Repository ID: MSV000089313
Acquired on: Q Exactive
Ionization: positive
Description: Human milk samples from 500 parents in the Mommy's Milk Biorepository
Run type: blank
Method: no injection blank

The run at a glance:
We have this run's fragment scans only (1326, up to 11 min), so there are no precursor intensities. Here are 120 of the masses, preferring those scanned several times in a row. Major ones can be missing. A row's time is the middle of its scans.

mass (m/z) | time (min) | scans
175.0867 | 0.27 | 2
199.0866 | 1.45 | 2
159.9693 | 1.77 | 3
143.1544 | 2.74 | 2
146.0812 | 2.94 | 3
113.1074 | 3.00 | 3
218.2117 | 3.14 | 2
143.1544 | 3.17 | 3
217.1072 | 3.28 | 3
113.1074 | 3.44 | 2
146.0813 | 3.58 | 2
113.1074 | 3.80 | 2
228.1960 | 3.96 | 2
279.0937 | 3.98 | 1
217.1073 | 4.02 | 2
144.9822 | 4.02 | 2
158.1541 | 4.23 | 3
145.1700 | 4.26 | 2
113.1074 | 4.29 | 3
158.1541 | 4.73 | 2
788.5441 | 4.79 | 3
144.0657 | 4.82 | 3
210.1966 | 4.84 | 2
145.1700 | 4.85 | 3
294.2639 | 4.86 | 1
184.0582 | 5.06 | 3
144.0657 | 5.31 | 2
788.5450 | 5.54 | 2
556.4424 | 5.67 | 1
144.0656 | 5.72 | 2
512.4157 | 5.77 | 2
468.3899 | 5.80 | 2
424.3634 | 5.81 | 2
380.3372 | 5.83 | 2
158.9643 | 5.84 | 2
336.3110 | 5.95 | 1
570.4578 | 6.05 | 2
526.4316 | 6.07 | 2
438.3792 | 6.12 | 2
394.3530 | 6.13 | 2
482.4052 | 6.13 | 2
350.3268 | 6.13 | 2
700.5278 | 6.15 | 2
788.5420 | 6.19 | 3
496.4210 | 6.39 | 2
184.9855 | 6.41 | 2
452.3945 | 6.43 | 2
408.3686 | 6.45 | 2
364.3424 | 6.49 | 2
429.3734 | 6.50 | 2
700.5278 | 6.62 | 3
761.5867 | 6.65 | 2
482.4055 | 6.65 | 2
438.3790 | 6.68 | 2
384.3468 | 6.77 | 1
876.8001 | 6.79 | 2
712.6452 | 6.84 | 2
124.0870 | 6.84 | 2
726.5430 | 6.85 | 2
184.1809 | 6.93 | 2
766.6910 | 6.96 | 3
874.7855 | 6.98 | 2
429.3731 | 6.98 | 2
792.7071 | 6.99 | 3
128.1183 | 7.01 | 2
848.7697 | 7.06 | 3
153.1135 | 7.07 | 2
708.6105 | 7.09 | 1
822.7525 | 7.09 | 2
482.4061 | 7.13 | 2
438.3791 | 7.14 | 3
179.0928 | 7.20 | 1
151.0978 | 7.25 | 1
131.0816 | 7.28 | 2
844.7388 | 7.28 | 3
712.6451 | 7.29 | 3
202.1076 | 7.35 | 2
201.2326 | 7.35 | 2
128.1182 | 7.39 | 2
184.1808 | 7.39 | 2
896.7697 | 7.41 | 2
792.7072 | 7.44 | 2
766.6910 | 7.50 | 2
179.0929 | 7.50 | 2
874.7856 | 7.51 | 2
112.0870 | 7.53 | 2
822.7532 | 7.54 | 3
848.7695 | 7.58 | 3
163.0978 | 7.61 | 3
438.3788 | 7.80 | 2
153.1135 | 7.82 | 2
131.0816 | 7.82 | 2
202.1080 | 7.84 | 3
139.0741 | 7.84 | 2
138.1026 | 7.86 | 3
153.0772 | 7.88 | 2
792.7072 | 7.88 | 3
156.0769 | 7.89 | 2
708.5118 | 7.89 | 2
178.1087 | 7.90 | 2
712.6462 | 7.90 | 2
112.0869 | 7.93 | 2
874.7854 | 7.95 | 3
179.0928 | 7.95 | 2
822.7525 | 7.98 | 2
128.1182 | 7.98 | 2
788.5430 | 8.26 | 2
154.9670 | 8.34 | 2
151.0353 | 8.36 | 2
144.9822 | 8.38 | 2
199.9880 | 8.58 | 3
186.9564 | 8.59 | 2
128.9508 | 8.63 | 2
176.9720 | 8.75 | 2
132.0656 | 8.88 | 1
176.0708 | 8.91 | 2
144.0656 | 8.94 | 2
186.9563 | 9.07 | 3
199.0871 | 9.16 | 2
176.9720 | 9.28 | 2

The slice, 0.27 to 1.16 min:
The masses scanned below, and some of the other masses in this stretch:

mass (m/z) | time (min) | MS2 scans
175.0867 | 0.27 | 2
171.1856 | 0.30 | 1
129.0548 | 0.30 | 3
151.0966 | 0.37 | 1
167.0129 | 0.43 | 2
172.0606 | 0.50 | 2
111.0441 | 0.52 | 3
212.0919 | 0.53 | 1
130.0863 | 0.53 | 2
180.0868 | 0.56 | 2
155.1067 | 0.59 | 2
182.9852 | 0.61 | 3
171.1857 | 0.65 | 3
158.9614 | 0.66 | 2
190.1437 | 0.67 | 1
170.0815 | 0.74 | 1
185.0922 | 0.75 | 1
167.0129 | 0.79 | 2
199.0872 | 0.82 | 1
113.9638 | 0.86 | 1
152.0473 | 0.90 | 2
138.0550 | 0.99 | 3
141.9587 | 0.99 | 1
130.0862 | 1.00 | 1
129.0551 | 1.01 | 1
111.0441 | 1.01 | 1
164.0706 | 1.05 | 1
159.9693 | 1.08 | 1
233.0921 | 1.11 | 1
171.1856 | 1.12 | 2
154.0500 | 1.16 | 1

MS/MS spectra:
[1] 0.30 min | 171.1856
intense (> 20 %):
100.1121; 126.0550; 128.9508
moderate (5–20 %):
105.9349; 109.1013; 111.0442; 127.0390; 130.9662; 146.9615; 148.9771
Ion C10H23N2+, likely [M+H]+ of C10H22N2; structure open. Much of the strong signal is not assigned to this ion.

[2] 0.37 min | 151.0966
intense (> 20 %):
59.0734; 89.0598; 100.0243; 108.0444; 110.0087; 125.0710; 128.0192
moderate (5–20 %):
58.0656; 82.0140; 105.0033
Ion formula probably C6H15O4+. Much of the strong signal is not assigned to this ion.

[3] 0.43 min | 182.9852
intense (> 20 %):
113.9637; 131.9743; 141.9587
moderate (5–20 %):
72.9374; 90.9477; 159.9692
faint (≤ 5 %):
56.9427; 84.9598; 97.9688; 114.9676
Likely inorganic or metal-containing ion. Confidence 0.80.

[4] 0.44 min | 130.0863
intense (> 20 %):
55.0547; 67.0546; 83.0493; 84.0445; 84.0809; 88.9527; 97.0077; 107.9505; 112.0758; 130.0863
Ion C6H12NO2+, likely [M+H]+ of C6H11NO2; structure open. Confidence 0.83.
Fragment ions: 130.0863 = C6H12NO2+ precursor; 112.0758 = C6H10NO+ loss of H2O; 84.0809 = C5H10N+ loss of CH2O2; 84.0445 = C4H6NO+ loss of C2H6O; 83.0493 = C5H7O+ loss of CH5NO; 67.0546 = C5H7+ loss of CH5NO2; 55.0547 = C4H7+ loss of C2H5NO2

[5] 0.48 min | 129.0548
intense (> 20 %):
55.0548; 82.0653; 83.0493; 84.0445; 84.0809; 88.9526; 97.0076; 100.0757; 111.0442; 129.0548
Losses from the precursor: H2O to 111.0442, CH2O2 to 83.0493, C2H2O3 to 55.0548. Small ions: 111.0442 C6H7O2+, 84.0445 C4H6NO+, 83.0493 C5H7O+, 55.0548 C4H7+. Possible markers: 84.0445 (glutamate or glutamine fragment).

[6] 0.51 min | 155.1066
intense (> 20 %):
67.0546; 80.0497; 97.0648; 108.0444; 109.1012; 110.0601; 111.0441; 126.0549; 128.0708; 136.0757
Ion C9H15O2+, likely [M+H]+ of C9H14O2; structure open. Much of the strong signal is not assigned to this ion.

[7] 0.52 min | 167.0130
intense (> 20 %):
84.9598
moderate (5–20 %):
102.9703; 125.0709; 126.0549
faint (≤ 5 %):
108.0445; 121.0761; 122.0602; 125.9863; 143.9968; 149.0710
Reads as calcium adduct ion (CaC5H7N2O2+). Confidence 0.65.

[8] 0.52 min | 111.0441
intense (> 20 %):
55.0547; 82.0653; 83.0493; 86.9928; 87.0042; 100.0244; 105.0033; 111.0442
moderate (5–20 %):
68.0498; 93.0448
Losses from the precursor: CO to 83.0493. Small ions: 83.0493 C5H7O+, 55.0547 C4H7+.

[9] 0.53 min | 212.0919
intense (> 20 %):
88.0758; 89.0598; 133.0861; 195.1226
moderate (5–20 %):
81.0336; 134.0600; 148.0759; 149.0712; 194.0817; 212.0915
Ion C10H14NO4+, likely [M+H]+ of C10H13NO4; structure open. Confidence 0.82.
Fragment ions: 212.0915 = C10H14NO4+ precursor; 194.0817 = C10H12NO3+ loss of H2O; 148.0759 = C9H10NO+ loss of CH2O2 + H2O; 134.0600 = C8H8NO+ loss of C2H6O3; 89.0598 = C4H9O2+; 88.0758 = C4H10NO+; 81.0336 = C5H5O+

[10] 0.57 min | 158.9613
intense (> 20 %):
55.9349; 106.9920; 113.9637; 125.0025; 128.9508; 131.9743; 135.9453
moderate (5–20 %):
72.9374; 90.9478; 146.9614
Likely salt cluster ion. Confidence 0.80.

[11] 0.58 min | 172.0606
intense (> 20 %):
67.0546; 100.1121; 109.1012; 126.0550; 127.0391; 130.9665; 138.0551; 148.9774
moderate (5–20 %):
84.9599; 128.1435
Composition C7H10NO4+; not identified further. This scan alone may not settle the call. Much of the strong signal is not assigned to this ion.

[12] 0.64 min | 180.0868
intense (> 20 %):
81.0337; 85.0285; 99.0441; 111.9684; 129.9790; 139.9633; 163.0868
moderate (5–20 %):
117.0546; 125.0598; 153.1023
Ion formula probably C6H14NO5+. Much of the strong signal is not assigned to this ion.

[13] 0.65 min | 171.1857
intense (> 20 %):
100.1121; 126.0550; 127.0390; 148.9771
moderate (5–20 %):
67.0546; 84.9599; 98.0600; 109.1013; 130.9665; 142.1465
Ion C10H23N2+, likely [M+H]+ of C10H22N2; structure open. Much of the strong signal is not assigned to this ion.

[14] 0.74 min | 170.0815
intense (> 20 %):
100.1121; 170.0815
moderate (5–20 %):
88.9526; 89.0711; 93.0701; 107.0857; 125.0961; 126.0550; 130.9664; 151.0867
Ion formula probably C8H12NO3+. Much of the strong signal is not assigned to this ion.

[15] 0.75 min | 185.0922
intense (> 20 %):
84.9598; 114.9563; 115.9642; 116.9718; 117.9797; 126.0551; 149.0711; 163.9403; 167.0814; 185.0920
Composition C8H13N2O3+; not identified further.

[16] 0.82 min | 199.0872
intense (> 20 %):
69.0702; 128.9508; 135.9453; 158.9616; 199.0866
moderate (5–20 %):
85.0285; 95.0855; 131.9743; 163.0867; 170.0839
Small ions: 95.0855 C7H11+, 69.0702 C5H9+.

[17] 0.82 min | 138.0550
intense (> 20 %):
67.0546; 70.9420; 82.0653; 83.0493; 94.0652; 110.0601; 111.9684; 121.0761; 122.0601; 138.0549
Composition C7H8NO2+; not identified further.

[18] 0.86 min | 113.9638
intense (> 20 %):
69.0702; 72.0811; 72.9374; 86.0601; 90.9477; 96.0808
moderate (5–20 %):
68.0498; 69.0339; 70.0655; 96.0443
Reads as iron adduct ion (FeC2H4NO+). This scan alone may not settle the call. Confidence 0.95.

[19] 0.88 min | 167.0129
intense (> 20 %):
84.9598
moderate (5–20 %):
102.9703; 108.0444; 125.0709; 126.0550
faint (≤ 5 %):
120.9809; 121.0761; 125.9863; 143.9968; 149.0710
Reads as calcium adduct ion (CaC5H7N2O2+). Confidence 0.65.

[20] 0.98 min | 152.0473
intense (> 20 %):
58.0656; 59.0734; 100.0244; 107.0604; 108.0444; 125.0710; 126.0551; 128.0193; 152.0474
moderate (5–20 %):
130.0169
Ion formula probably C6H11KNO+. This ion alone may not settle the call. Much of the strong signal is not assigned to this ion.

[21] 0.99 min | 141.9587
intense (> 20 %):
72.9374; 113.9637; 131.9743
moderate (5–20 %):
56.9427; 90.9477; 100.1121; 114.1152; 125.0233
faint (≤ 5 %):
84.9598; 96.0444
Likely inorganic or metal-containing ion. Confidence 0.80.

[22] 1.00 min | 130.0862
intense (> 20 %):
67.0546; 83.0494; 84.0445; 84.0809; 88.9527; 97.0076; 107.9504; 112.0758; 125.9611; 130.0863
Ion C6H12NO2+, likely [M+H]+ of C6H11NO2; structure open. Confidence 0.83.
Fragment ions: 130.0863 = C6H12NO2+ precursor; 112.0758 = C6H10NO+ loss of H2O; 84.0809 = C5H10N+ loss of CH2O2; 84.0445 = C4H6NO+ loss of C2H6O; 83.0494 = C5H7O+ loss of CH5NO; 67.0546 = C5H7+ loss of CH5NO2

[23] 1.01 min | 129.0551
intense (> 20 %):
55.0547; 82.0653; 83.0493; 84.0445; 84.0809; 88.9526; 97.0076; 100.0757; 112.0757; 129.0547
Losses from the precursor: CH2O2 to 83.0493, C2H2O3 to 55.0547. Small ions: 84.0445 C4H6NO+, 83.0493 C5H7O+, 55.0547 C4H7+. Possible markers: 84.0445 (glutamate or glutamine fragment).

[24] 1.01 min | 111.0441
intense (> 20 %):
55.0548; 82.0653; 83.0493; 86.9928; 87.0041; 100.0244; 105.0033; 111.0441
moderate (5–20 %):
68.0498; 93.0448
Losses from the precursor: CO to 83.0493. Small ions: 83.0493 C5H7O+, 55.0548 C4H7+.

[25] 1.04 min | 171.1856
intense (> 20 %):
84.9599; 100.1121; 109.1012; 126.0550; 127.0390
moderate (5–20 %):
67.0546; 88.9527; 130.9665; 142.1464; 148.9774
Ion C10H23N2+, likely [M+H]+ of C10H22N2; structure open. Much of the strong signal is not assigned to this ion.

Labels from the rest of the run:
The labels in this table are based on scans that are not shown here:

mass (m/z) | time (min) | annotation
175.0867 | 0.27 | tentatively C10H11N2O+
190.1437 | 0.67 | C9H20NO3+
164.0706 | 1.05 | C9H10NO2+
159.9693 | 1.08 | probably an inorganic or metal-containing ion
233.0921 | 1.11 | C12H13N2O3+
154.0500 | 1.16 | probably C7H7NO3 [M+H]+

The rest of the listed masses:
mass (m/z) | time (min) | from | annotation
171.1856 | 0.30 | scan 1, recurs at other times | probably C10H22N2 [M+H]+ (the spectrum may be mixed) (perhaps background, or a peak's tail)
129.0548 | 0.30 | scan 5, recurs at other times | unknown (perhaps background, or a peak's tail)
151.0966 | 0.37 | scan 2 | tentatively C6H15O4+ (the spectrum may be mixed)
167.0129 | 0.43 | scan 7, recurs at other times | probably a calcium adduct ion (perhaps background, or a peak's tail)
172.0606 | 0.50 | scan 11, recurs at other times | probably C7H10NO4+ (the spectrum may be mixed) (perhaps background, or a peak's tail)
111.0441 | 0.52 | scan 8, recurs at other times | unknown (perhaps background, or a peak's tail)
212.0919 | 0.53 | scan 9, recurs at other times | probably C10H13NO4 [M+H]+ (perhaps background, or a peak's tail)
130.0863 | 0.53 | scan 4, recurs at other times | probably C6H11NO2 [M+H]+ (perhaps background, or a peak's tail)
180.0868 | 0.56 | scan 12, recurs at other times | tentatively C6H14NO5+ (the spectrum may be mixed) (perhaps background, or a peak's tail)
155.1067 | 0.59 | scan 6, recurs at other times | probably C9H14O2 [M+H]+ (the spectrum may be mixed) (perhaps background, or a peak's tail)
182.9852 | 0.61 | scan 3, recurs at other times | probably an inorganic or metal-containing ion (perhaps background, or a peak's tail)
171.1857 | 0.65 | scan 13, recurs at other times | probably C10H22N2 [M+H]+ (the spectrum may be mixed) (perhaps background, or a peak's tail)
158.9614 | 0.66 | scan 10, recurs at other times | probably a salt cluster ion (perhaps background, or a peak's tail)
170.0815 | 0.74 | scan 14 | tentatively C8H12NO3+ (the spectrum may be mixed)
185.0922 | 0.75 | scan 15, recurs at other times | probably C8H13N2O3+ (perhaps background, or a peak's tail)
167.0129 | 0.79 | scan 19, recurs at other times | probably a calcium adduct ion (perhaps background, or a peak's tail)
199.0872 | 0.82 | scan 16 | unknown
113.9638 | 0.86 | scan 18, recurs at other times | probably an iron adduct ion (perhaps background, or a peak's tail)
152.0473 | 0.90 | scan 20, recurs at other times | tentatively C6H11KNO+ (the spectrum may be mixed) (perhaps background, or a peak's tail)
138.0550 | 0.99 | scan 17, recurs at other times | probably C7H8NO2+ (perhaps background, or a peak's tail)
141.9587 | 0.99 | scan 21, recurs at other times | probably an inorganic or metal-containing ion (perhaps background, or a peak's tail)
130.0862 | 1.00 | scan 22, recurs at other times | probably C6H11NO2 [M+H]+ (perhaps background, or a peak's tail)
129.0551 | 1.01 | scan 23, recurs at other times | unknown (perhaps background, or a peak's tail)
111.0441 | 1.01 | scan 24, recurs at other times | unknown (perhaps background, or a peak's tail)
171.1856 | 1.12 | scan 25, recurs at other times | probably C10H22N2 [M+H]+ (the spectrum may be mixed) (perhaps background, or a peak's tail)